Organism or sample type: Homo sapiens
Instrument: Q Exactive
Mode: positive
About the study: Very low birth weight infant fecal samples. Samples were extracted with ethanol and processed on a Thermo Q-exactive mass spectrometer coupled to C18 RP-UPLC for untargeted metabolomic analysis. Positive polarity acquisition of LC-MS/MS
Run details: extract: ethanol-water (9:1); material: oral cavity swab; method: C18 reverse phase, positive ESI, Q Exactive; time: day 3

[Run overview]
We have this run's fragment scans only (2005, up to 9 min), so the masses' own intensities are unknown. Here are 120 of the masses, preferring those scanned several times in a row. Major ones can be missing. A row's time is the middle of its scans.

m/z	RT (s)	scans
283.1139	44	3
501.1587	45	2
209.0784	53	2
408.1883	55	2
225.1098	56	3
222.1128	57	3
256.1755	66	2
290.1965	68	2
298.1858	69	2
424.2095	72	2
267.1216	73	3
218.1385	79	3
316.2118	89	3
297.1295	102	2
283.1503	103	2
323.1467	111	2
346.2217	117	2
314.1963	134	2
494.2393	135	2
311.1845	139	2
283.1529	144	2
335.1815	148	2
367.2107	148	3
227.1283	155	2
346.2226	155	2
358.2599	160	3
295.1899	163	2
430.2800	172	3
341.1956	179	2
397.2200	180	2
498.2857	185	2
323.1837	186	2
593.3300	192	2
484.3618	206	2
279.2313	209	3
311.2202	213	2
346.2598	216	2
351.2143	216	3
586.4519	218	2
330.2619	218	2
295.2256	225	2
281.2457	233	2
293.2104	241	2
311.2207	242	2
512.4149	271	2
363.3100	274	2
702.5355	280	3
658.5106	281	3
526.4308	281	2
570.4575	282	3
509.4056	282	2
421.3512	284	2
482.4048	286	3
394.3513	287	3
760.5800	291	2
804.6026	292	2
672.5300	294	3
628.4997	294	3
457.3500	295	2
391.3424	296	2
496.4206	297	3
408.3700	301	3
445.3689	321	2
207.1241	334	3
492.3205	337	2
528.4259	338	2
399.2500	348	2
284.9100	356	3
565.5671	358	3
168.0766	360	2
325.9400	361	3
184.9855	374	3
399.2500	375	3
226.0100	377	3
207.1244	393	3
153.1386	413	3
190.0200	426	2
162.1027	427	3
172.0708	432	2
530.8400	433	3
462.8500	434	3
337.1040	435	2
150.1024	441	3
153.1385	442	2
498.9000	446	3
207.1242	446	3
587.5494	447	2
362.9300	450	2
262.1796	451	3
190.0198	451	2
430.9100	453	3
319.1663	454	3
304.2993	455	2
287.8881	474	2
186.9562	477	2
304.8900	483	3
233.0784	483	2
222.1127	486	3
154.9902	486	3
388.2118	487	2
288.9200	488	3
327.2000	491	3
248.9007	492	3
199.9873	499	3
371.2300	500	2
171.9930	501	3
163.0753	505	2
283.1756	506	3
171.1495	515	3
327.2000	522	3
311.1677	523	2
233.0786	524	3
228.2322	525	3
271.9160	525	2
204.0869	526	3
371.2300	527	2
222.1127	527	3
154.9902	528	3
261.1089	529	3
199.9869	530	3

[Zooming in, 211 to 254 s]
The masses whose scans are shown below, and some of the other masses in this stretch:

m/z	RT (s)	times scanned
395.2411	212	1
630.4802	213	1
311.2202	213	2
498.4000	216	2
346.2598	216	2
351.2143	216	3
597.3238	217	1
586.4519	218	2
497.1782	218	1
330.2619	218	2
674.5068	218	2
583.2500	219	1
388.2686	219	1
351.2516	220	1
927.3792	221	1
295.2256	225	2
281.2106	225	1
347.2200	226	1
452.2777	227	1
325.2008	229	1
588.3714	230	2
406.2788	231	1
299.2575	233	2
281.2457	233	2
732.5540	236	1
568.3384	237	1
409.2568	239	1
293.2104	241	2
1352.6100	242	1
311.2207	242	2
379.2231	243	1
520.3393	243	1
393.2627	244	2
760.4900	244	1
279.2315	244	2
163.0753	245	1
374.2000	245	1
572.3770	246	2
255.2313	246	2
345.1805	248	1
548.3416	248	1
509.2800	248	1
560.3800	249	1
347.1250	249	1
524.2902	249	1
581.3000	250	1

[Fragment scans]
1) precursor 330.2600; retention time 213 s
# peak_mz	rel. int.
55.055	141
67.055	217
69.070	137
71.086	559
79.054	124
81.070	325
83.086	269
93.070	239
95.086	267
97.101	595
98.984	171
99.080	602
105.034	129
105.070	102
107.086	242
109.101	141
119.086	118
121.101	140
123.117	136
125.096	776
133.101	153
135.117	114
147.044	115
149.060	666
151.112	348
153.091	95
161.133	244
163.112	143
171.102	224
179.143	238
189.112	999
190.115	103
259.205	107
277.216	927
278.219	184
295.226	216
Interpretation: Low-mass fragments fit 123.117 C9H15+, 121.101 C9H13+, 119.086 C9H11+, 109.101 C8H13+, 107.086 C8H11+, 105.070 C8H9+, 97.101 C7H13+, 95.086 C7H11+, 93.070 C7H9+, 83.086 C6H11+, 81.070 C6H9+, 79.054 C6H7+, 71.086 C5H11+, 69.070 C5H9+, 67.055 C5H7+, 55.055 C4H7+.

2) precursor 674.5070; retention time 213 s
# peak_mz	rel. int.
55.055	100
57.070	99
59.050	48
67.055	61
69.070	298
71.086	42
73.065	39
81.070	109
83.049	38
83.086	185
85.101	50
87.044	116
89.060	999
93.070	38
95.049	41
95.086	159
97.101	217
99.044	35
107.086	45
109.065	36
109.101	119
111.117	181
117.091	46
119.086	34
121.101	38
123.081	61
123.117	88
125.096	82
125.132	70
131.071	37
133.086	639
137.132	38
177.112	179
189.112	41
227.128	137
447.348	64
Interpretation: [M+NH4]+ of C33H68O12; a weak lead is CCCCCCCCCCCOCCOCCOCCOCCOCCOCCOCCOCCOCCOCCOCCO or something close to it.
Peak assignments: 55.055 C4H7+; 57.070 C4H9+; 59.050 C3H7O+; 67.055 C5H7+; 69.070 C5H9+; 71.086 C5H11+; 81.070 C6H9+; 83.086 C6H11+; 85.101 C6H13+; 87.044 C4H7O2+; 89.060 C4H9O2+; 95.049 C6H7O+; 95.086 C7H11+; 97.101 C7H13+; 107.086 C8H11+; 109.101 C8H13+; 111.117 C8H15+; 117.091 C6H13O2+; 123.081 C8H11O+; 123.117 C9H15+; 125.096 C8H13O+; 125.132 C9H17+; 133.086 C6H13O3+; 177.112 C8H17O4+; 189.112 C9H17O4+; 227.128 C12H19O4+

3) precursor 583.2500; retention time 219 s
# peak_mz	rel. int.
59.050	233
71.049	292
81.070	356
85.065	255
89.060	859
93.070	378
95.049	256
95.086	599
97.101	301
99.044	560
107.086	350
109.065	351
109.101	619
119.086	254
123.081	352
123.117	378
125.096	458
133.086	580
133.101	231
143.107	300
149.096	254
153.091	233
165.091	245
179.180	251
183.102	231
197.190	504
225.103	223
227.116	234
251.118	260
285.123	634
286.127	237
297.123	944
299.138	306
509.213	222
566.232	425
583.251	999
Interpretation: Low-mass fragments fit 149.096 C10H13O+, 143.107 C8H15O2+, 133.101 C10H13+, 123.117 C9H15+, 123.081 C8H11O+, 119.086 C9H11+, 109.101 C8H13+, 107.086 C8H11+, 97.101 C7H13+, 95.086 C7H11+, 93.070 C7H9+, 89.060 C4H9O2+, 85.065 C5H9O+, 81.070 C6H9+, 71.049 C4H7O+, 59.050 C3H7O+. Commonly read as 89.060 (polyethylene glycol unit), though other structures fit. Formula candidates: C27H39N2O12+, score 0.12.

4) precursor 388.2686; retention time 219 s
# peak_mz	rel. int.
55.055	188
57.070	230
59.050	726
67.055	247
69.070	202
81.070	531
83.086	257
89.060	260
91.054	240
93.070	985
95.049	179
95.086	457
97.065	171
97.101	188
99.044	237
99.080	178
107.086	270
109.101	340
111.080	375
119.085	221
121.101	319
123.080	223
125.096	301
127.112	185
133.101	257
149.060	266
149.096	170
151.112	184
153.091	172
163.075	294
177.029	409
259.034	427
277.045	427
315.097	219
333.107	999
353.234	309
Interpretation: Ion C20H38NO6+, likely [M+NH4]+ of C20H34O6; structure open.
Peak assignments: 55.055 C4H7+; 57.070 C4H9+; 59.050 C3H7O+; 67.055 C5H7+; 69.070 C5H9+; 81.070 C6H9+; 83.086 C6H11+; 89.060 C4H9O2+; 91.054 C7H7+; 93.070 C7H9+; 95.049 C6H7O+; 95.086 C7H11+; 97.065 C6H9O+; 97.101 C7H13+; 99.044 C5H7O2+; 99.080 C6H11O+; 107.086 C8H11+; 109.101 C8H13+; 111.080 C7H11O+; 119.085 C9H11+; 121.101 C9H13+; 123.080 C8H11O+; 125.096 C8H13O+; 127.112 C8H15O+; 133.101 C10H13+; 149.060 C9H9O2+; 149.096 C10H13O+; 151.112 C10H15O+; 153.091 C9H13O2+; 163.075 C10H11O2+; 353.234 C20H33O5+

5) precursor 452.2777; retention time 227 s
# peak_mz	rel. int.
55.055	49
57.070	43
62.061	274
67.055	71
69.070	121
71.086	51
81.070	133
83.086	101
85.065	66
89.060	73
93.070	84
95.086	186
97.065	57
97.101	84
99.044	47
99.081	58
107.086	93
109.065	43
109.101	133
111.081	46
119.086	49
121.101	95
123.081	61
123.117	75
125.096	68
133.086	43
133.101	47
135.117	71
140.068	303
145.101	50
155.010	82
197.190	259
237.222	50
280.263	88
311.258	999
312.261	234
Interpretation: Fragments are those of a lysophosphatidylethanolamine. Mass fits LPE 16:1, C21H42NO7P, as [M+H]+.
Peak assignments: 55.055 C4H7+; 57.070 C4H9+; 62.061 C2H8NO+; 67.055 C5H7+; 69.070 C5H9+; 71.086 C5H11+; 81.070 C6H9+; 83.086 C6H11+; 85.065 C5H9O+; 89.060 C4H9O2+; 93.070 C7H9+; 95.086 C7H11+; 97.065 C6H9O+; 97.101 C7H13+; 99.044 C5H7O2+; 99.081 C6H11O+; 107.086 C8H11+; 109.065 C7H9O+; 109.101 C8H13+; 111.081 C7H11O+; 119.086 C9H11+; 121.101 C9H13+; 123.081 C8H11O+; 123.117 C9H15+; 125.096 C8H13O+; 133.086 C6H13O3+; 133.101 C10H13+; 135.117 C10H15+; 145.101 C11H13+; 155.010 C3H8O5P+; 197.190 C13H25O+; 237.222 C16H29O+; 280.263 C18H34NO+; 311.258 C19H35O3+

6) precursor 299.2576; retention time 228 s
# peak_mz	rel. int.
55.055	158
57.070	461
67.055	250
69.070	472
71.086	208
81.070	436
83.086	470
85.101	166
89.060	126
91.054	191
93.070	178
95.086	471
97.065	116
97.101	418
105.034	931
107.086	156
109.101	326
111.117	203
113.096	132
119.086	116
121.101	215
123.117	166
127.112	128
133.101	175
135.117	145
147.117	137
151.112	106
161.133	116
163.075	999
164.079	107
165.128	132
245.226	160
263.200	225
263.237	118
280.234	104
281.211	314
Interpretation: Ion formula C18H35O3+; adduct and structure open.
Peak assignments: 55.055 C4H7+; 57.070 C4H9+; 67.055 C5H7+; 69.070 C5H9+; 71.086 C5H11+; 81.070 C6H9+; 83.086 C6H11+; 85.101 C6H13+; 91.054 C7H7+; 93.070 C7H9+; 95.086 C7H11+; 97.065 C6H9O+; 97.101 C7H13+; 107.086 C8H11+; 109.101 C8H13+; 111.117 C8H15+; 113.096 C7H13O+; 119.086 C9H11+; 121.101 C9H13+; 123.117 C9H15+; 127.112 C8H15O+; 133.101 C10H13+; 135.117 C10H15+; 147.117 C11H15+; 151.112 C10H15O+; 161.133 C12H17+; 245.226 C18H29+; 263.237 C18H31O+

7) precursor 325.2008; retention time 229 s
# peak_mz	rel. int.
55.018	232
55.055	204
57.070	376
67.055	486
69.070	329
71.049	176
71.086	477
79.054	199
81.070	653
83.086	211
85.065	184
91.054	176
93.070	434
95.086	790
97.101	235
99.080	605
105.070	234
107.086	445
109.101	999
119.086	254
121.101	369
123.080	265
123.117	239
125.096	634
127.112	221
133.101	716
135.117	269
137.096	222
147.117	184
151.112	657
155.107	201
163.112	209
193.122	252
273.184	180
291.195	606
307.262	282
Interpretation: Tentative composition C18H29O5+.
Peak assignments: 55.018 C3H3O+; 55.055 C4H7+; 57.070 C4H9+; 67.055 C5H7+; 69.070 C5H9+; 71.049 C4H7O+; 71.086 C5H11+; 79.054 C6H7+; 81.070 C6H9+; 83.086 C6H11+; 85.065 C5H9O+; 91.054 C7H7+; 93.070 C7H9+; 95.086 C7H11+; 97.101 C7H13+; 99.080 C6H11O+; 105.070 C8H9+; 107.086 C8H11+; 109.101 C8H13+; 119.086 C9H11+; 121.101 C9H13+; 123.080 C8H11O+; 123.117 C9H15+; 125.096 C8H13O+; 127.112 C8H15O+; 133.101 C10H13+; 135.117 C10H15+; 137.096 C9H13O+; 147.117 C11H15+; 151.112 C10H15O+; 155.107 C9H15O2+; 163.112 C11H15O+; 193.122 C12H17O2+

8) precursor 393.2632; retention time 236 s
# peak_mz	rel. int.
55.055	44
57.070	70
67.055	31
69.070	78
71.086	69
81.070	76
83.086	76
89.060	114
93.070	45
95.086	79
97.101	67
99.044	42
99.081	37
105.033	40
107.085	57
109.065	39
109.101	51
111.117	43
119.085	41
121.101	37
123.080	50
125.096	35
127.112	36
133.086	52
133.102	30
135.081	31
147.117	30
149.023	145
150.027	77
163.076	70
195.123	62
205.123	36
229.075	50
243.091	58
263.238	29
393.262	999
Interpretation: Tentative composition C23H37O5+. A better scan would help confirm this.
Peak assignments: 55.055 C4H7+; 57.070 C4H9+; 67.055 C5H7+; 69.070 C5H9+; 71.086 C5H11+; 81.070 C6H9+; 83.086 C6H11+; 93.070 C7H9+; 95.086 C7H11+; 97.101 C7H13+; 99.044 C5H7O2+; 99.081 C6H11O+; 105.033 C7H5O+; 107.085 C8H11+; 109.065 C7H9O+; 109.101 C8H13+; 111.117 C8H15+; 119.085 C9H11+; 121.101 C9H13+; 123.080 C8H11O+; 125.096 C8H13O+; 127.112 C8H15O+; 133.102 C10H13+; 135.081 C9H11O+; 147.117 C11H15+; 149.023 C8H5O3+; 163.076 C10H11O2+; 195.123 C8H19O5+; 205.123 C13H17O2+; 263.238 C18H31O+; 393.262 C23H37O5+ (precursor)

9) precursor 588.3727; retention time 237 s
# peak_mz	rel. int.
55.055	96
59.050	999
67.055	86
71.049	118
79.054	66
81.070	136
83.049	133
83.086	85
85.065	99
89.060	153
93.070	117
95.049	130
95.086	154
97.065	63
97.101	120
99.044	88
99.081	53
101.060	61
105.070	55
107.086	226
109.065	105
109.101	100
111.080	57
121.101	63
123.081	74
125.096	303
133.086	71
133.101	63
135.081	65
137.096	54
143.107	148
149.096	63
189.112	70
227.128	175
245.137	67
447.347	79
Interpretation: Ion C30H54NO10+, likely [M+NH4]+ of C30H50O10; structure open.
Peak assignments: 55.055 C4H7+; 59.050 C3H7O+; 67.055 C5H7+; 71.049 C4H7O+; 79.054 C6H7+; 81.070 C6H9+; 83.049 C5H7O+; 83.086 C6H11+; 85.065 C5H9O+; 89.060 C4H9O2+; 93.070 C7H9+; 95.049 C6H7O+; 95.086 C7H11+; 97.065 C6H9O+; 97.101 C7H13+; 99.044 C5H7O2+; 99.081 C6H11O+; 101.060 C5H9O2+; 105.070 C8H9+; 107.086 C8H11+; 109.065 C7H9O+; 109.101 C8H13+; 111.080 C7H11O+; 121.101 C9H13+; 123.081 C8H11O+; 125.096 C8H13O+; 133.086 C6H13O3+; 133.101 C10H13+; 135.081 C9H11O+; 137.096 C9H13O+; 143.107 C8H15O2+; 149.096 C10H13O+; 189.112 C9H17O4+; 227.128 C12H19O4+; 245.137 C12H21O5+; 447.347 C28H47O4+

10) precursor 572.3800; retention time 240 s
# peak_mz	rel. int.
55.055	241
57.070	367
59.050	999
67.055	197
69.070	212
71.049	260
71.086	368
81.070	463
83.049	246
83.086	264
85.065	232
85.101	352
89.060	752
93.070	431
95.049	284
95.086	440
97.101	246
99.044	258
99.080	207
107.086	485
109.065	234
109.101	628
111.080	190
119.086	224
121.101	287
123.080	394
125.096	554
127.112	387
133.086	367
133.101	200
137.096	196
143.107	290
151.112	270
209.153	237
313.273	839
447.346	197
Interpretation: Tentative composition C30H54NO9+. Another ion of the same compound would help confirm this.
Peak assignments: 55.055 C4H7+; 57.070 C4H9+; 59.050 C3H7O+; 67.055 C5H7+; 69.070 C5H9+; 71.049 C4H7O+; 71.086 C5H11+; 81.070 C6H9+; 83.049 C5H7O+; 83.086 C6H11+; 85.065 C5H9O+; 85.101 C6H13+; 89.060 C4H9O2+; 93.070 C7H9+; 95.049 C6H7O+; 95.086 C7H11+; 97.101 C7H13+; 99.044 C5H7O2+; 99.080 C6H11O+; 107.086 C8H11+; 109.065 C7H9O+; 109.101 C8H13+; 111.080 C7H11O+; 119.086 C9H11+; 121.101 C9H13+; 123.080 C8H11O+; 125.096 C8H13O+; 127.112 C8H15O+; 133.086 C6H13O3+; 133.101 C10H13+; 137.096 C9H13O+; 143.107 C8H15O2+; 151.112 C10H15O+; 209.153 C13H21O2+; 313.273 C19H37O3+; 447.346 C28H47O4+

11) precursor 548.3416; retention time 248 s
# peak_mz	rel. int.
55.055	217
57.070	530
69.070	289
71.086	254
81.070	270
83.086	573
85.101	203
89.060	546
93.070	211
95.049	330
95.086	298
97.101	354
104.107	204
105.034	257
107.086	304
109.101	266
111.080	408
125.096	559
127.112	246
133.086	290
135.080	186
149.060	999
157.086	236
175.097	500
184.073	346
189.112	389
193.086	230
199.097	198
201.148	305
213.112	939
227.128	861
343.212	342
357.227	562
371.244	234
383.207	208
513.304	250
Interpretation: Mass differences fit H2O + NH3 to 513.304. Formula candidates: C27H50NO10+, score 0.58. Assuming C27H50NO10+: assigned product ions: 513.304 C27H45O9+, 371.244 C20H35O6+, 357.227 C19H33O6+, 343.212 C18H31O6+, 227.128 C12H19O4+, 213.112 C11H17O4+, 201.148 C11H21O3+, 199.097 C10H15O4+, 193.086 C11H13O3+, 189.112 C9H17O4+, 175.097 C8H15O4+, 157.086 C8H13O3+, 149.060 C9H9O2+, 135.080 C9H11O+, 133.086 C6H13O3+, 127.112 C8H15O+, 125.096 C8H13O+, 111.080 C7H11O+, 109.101 C8H13+, 107.086 C8H11+, 105.034 C7H5O+, 97.101 C7H13+, 95.086 C7H11+, 95.049 C6H7O+, 93.070 C7H9+, 89.060 C4H9O2+, 85.101 C6H13+, 83.086 C6H11+, 81.070 C6H9+, 71.086 C5H11+, 69.070 C5H9+, 57.070 C4H9+, 55.055 C4H7+.

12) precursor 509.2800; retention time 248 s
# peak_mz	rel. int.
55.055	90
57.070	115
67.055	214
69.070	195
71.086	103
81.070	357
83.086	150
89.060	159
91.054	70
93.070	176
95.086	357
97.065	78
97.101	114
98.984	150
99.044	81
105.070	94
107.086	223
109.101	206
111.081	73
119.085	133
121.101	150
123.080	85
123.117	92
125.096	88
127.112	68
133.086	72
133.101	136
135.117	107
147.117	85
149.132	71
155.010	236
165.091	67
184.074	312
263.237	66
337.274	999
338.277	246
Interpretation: Low-mass fragments fit 149.132 C11H17+, 147.117 C11H15+, 135.117 C10H15+, 133.101 C10H13+, 123.117 C9H15+, 121.101 C9H13+, 119.085 C9H11+, 111.081 C7H11O+, 109.101 C8H13+, 107.086 C8H11+, 105.070 C8H9+, 97.101 C7H13+, 97.065 C6H9O+, 95.086 C7H11+, 93.070 C7H9+, 91.054 C7H7+, 89.060 C4H9O2+, 83.086 C6H11+, 81.070 C6H9+, 71.086 C5H11+, 69.070 C5H9+, 67.055 C5H7+, 57.070 C4H9+, 55.055 C4H7+. Commonly read as 89.060 (polyethylene glycol unit), though other structures fit.

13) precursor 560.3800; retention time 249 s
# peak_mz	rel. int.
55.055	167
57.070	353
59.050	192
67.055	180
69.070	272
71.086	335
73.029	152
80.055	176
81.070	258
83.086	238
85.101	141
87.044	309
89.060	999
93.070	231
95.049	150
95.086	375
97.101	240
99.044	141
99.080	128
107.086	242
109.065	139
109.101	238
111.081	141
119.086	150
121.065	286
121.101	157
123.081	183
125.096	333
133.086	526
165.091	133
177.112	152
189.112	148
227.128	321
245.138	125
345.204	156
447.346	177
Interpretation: Tentative composition C29H54NO9+.
Peak assignments: 55.055 C4H7+; 57.070 C4H9+; 59.050 C3H7O+; 67.055 C5H7+; 69.070 C5H9+; 71.086 C5H11+; 73.029 C3H5O2+; 81.070 C6H9+; 83.086 C6H11+; 85.101 C6H13+; 87.044 C4H7O2+; 89.060 C4H9O2+; 93.070 C7H9+; 95.049 C6H7O+; 95.086 C7H11+; 97.101 C7H13+; 99.044 C5H7O2+; 99.080 C6H11O+; 107.086 C8H11+; 109.065 C7H9O+; 109.101 C8H13+; 111.081 C7H11O+; 119.086 C9H11+; 121.065 C8H9O+; 121.101 C9H13+; 123.081 C8H11O+; 125.096 C8H13O+; 133.086 C6H13O3+; 165.091 C10H13O2+; 177.112 C8H17O4+; 189.112 C9H17O4+; 227.128 C12H19O4+; 245.138 C12H21O5+; 447.346 C28H47O4+

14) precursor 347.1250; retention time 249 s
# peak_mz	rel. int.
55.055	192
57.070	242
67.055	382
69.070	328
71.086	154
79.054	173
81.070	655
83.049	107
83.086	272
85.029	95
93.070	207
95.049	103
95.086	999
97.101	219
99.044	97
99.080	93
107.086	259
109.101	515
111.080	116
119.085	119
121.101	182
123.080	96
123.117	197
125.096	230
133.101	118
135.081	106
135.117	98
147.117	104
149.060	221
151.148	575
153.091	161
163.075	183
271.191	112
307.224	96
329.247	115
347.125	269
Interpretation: Tentative composition C20H20NaO4+. Another ion of the same compound would help confirm this.
Peak assignments: 55.055 C4H7+; 57.070 C4H9+; 67.055 C5H7+; 69.070 C5H9+; 71.086 C5H11+; 79.054 C6H7+; 81.070 C6H9+; 83.049 C5H7O+; 83.086 C6H11+; 85.029 C4H5O2+; 93.070 C7H9+; 95.049 C6H7O+; 95.086 C7H11+; 97.101 C7H13+; 99.044 C5H7O2+; 99.080 C6H11O+; 107.086 C8H11+; 109.101 C8H13+; 111.080 C7H11O+; 119.085 C9H11+; 121.101 C9H13+; 123.080 C8H11O+; 123.117 C9H15+; 125.096 C8H13O+; 133.101 C10H13+; 135.081 C9H11O+; 135.117 C10H15+; 147.117 C11H15+; 149.060 C9H9O2+; 153.091 C9H13O2+; 163.075 C10H11O2+; 347.125 C20H20NaO4+ (precursor)

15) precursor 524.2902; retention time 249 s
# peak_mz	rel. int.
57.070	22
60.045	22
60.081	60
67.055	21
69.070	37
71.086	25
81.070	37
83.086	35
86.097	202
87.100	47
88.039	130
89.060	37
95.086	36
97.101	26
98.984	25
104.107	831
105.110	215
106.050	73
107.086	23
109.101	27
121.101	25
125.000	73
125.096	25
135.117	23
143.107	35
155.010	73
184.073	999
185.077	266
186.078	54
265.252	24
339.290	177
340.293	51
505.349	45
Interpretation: Low-mass fragments fit 106.050 C3H8NO3+, 104.107 C5H14NO+, 88.039 C3H6NO2+, 86.097 C5H12N+, 60.081 C3H10N+. Commonly read as 104.107 (choline), though other structures fit.

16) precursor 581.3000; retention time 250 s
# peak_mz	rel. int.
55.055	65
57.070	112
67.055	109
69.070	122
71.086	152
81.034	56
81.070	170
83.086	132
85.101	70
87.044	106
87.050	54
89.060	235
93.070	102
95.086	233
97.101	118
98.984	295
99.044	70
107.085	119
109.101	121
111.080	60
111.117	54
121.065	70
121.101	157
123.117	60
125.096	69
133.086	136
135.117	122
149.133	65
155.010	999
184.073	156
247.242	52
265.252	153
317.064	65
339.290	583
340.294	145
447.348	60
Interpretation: Low-mass fragments fit 149.133 C11H17+, 135.117 C10H15+, 125.096 C8H13O+, 123.117 C9H15+, 121.101 C9H13+, 111.117 C8H15+, 109.101 C8H13+, 107.085 C8H11+, 97.101 C7H13+, 95.086 C7H11+, 93.070 C7H9+, 89.060 C4H9O2+, 87.044 C4H7O2+, 85.101 C6H13+, 83.086 C6H11+, 81.070 C6H9+, 81.034 C5H5O+, 71.086 C5H11+, 69.070 C5H9+, 67.055 C5H7+, 57.070 C4H9+, 55.055 C4H7+. Commonly read as 89.060 (polyethylene glycol unit), though other structures fit.

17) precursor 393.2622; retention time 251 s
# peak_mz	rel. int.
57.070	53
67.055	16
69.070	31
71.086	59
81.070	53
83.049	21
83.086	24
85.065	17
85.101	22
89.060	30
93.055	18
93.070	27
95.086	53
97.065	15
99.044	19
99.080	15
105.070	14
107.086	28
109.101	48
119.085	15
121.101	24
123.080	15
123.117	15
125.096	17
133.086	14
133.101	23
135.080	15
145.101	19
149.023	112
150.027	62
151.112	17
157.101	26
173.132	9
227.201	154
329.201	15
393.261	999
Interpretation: Ion C21H38NaO5+, likely [M+Na]+ of C21H38O5; structure open.
Peak assignments: 57.070 C4H9+; 67.055 C5H7+; 69.070 C5H9+; 71.086 C5H11+; 81.070 C6H9+; 83.049 C5H7O+; 83.086 C6H11+; 85.065 C5H9O+; 85.101 C6H13+; 93.055 C3H9O3+; 93.070 C7H9+; 95.086 C7H11+; 97.065 C6H9O+; 99.044 C5H7O2+; 99.080 C6H11O+; 105.070 C8H9+; 107.086 C8H11+; 109.101 C8H13+; 119.085 C9H11+; 121.101 C9H13+; 123.080 C8H11O+; 123.117 C9H15+; 125.096 C8H13O+; 133.101 C10H13+; 135.080 C9H11O+; 145.101 C11H13+; 151.112 C10H15O+; 157.101 C12H13+; 173.132 C13H17+; 227.201 C14H27O2+; 393.261 C21H38NaO5+ (precursor)

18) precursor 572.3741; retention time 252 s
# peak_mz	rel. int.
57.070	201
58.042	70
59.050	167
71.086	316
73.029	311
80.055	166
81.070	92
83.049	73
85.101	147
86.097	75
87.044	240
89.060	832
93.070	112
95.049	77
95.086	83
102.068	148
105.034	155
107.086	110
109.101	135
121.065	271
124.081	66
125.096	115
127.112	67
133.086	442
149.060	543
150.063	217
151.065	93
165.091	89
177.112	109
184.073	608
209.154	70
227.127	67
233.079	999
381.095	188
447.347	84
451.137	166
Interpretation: Tentative composition C30H55NO7P+. A better scan would help confirm this.
Peak assignments: 57.070 C4H9+; 59.050 C3H7O+; 71.086 C5H11+; 73.029 C3H5O2+; 81.070 C6H9+; 83.049 C5H7O+; 85.101 C6H13+; 86.097 C5H12N+; 87.044 C4H7O2+; 93.070 C7H9+; 95.049 C6H7O+; 95.086 C7H11+; 105.034 C7H5O+; 107.086 C8H11+; 109.101 C8H13+; 121.065 C8H9O+; 125.096 C8H13O+; 127.112 C8H15O+; 149.060 C9H9O2+; 165.091 C10H13O2+; 184.073 C5H15NO4P+; 209.154 C13H21O2+; 227.127 C12H19O4+; 233.079 C6H18O7P+; 447.347 C28H47O4+

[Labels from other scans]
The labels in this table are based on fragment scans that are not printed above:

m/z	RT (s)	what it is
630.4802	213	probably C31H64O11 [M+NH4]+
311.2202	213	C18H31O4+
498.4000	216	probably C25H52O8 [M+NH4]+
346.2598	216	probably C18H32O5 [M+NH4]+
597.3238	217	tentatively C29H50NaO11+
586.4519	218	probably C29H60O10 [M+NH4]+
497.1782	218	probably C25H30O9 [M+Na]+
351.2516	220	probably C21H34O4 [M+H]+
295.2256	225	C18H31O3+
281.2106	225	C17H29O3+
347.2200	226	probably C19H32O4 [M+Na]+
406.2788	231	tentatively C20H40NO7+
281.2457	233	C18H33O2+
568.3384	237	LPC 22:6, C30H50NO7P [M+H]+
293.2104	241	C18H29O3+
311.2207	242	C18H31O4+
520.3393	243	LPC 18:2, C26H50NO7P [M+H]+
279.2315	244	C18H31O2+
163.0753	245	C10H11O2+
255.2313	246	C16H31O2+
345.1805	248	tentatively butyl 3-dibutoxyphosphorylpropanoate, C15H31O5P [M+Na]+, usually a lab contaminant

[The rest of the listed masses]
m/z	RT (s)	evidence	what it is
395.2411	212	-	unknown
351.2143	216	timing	probably [M+Na]+ of the molecule that gives 346.2598 (C18H32O5)
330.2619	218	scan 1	unknown
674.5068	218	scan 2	tentatively CCCCCCCCCCCOCCOCCOCCOCCOCCOCCOCCOCCOCCOCCOCCO or an isomer, C33H68O12 [M+NH4]+, usually a lab contaminant
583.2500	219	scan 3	unknown
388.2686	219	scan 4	probably C20H34O6 [M+NH4]+
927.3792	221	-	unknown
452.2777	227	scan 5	LPE 16:1, C21H42NO7P [M+H]+
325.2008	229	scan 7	tentatively C18H29O5+
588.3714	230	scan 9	probably C30H50O10 [M+NH4]+
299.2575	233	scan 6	C18H35O3+
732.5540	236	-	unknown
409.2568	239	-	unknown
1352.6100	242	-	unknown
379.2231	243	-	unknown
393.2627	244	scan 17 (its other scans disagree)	probably C21H38O5 [M+Na]+
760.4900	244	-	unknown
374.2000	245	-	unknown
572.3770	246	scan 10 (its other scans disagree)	tentatively C30H54NO9+
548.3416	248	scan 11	unknown
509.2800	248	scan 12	unknown
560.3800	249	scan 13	tentatively C29H54NO9+
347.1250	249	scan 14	tentatively C20H20NaO4+
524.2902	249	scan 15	unknown
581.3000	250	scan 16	unknown

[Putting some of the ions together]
- At 216 s, 2 masses probably come from one molecule, C18H32O5: 346.2598 [M+NH4]+ and 351.2143 [M+Na]+.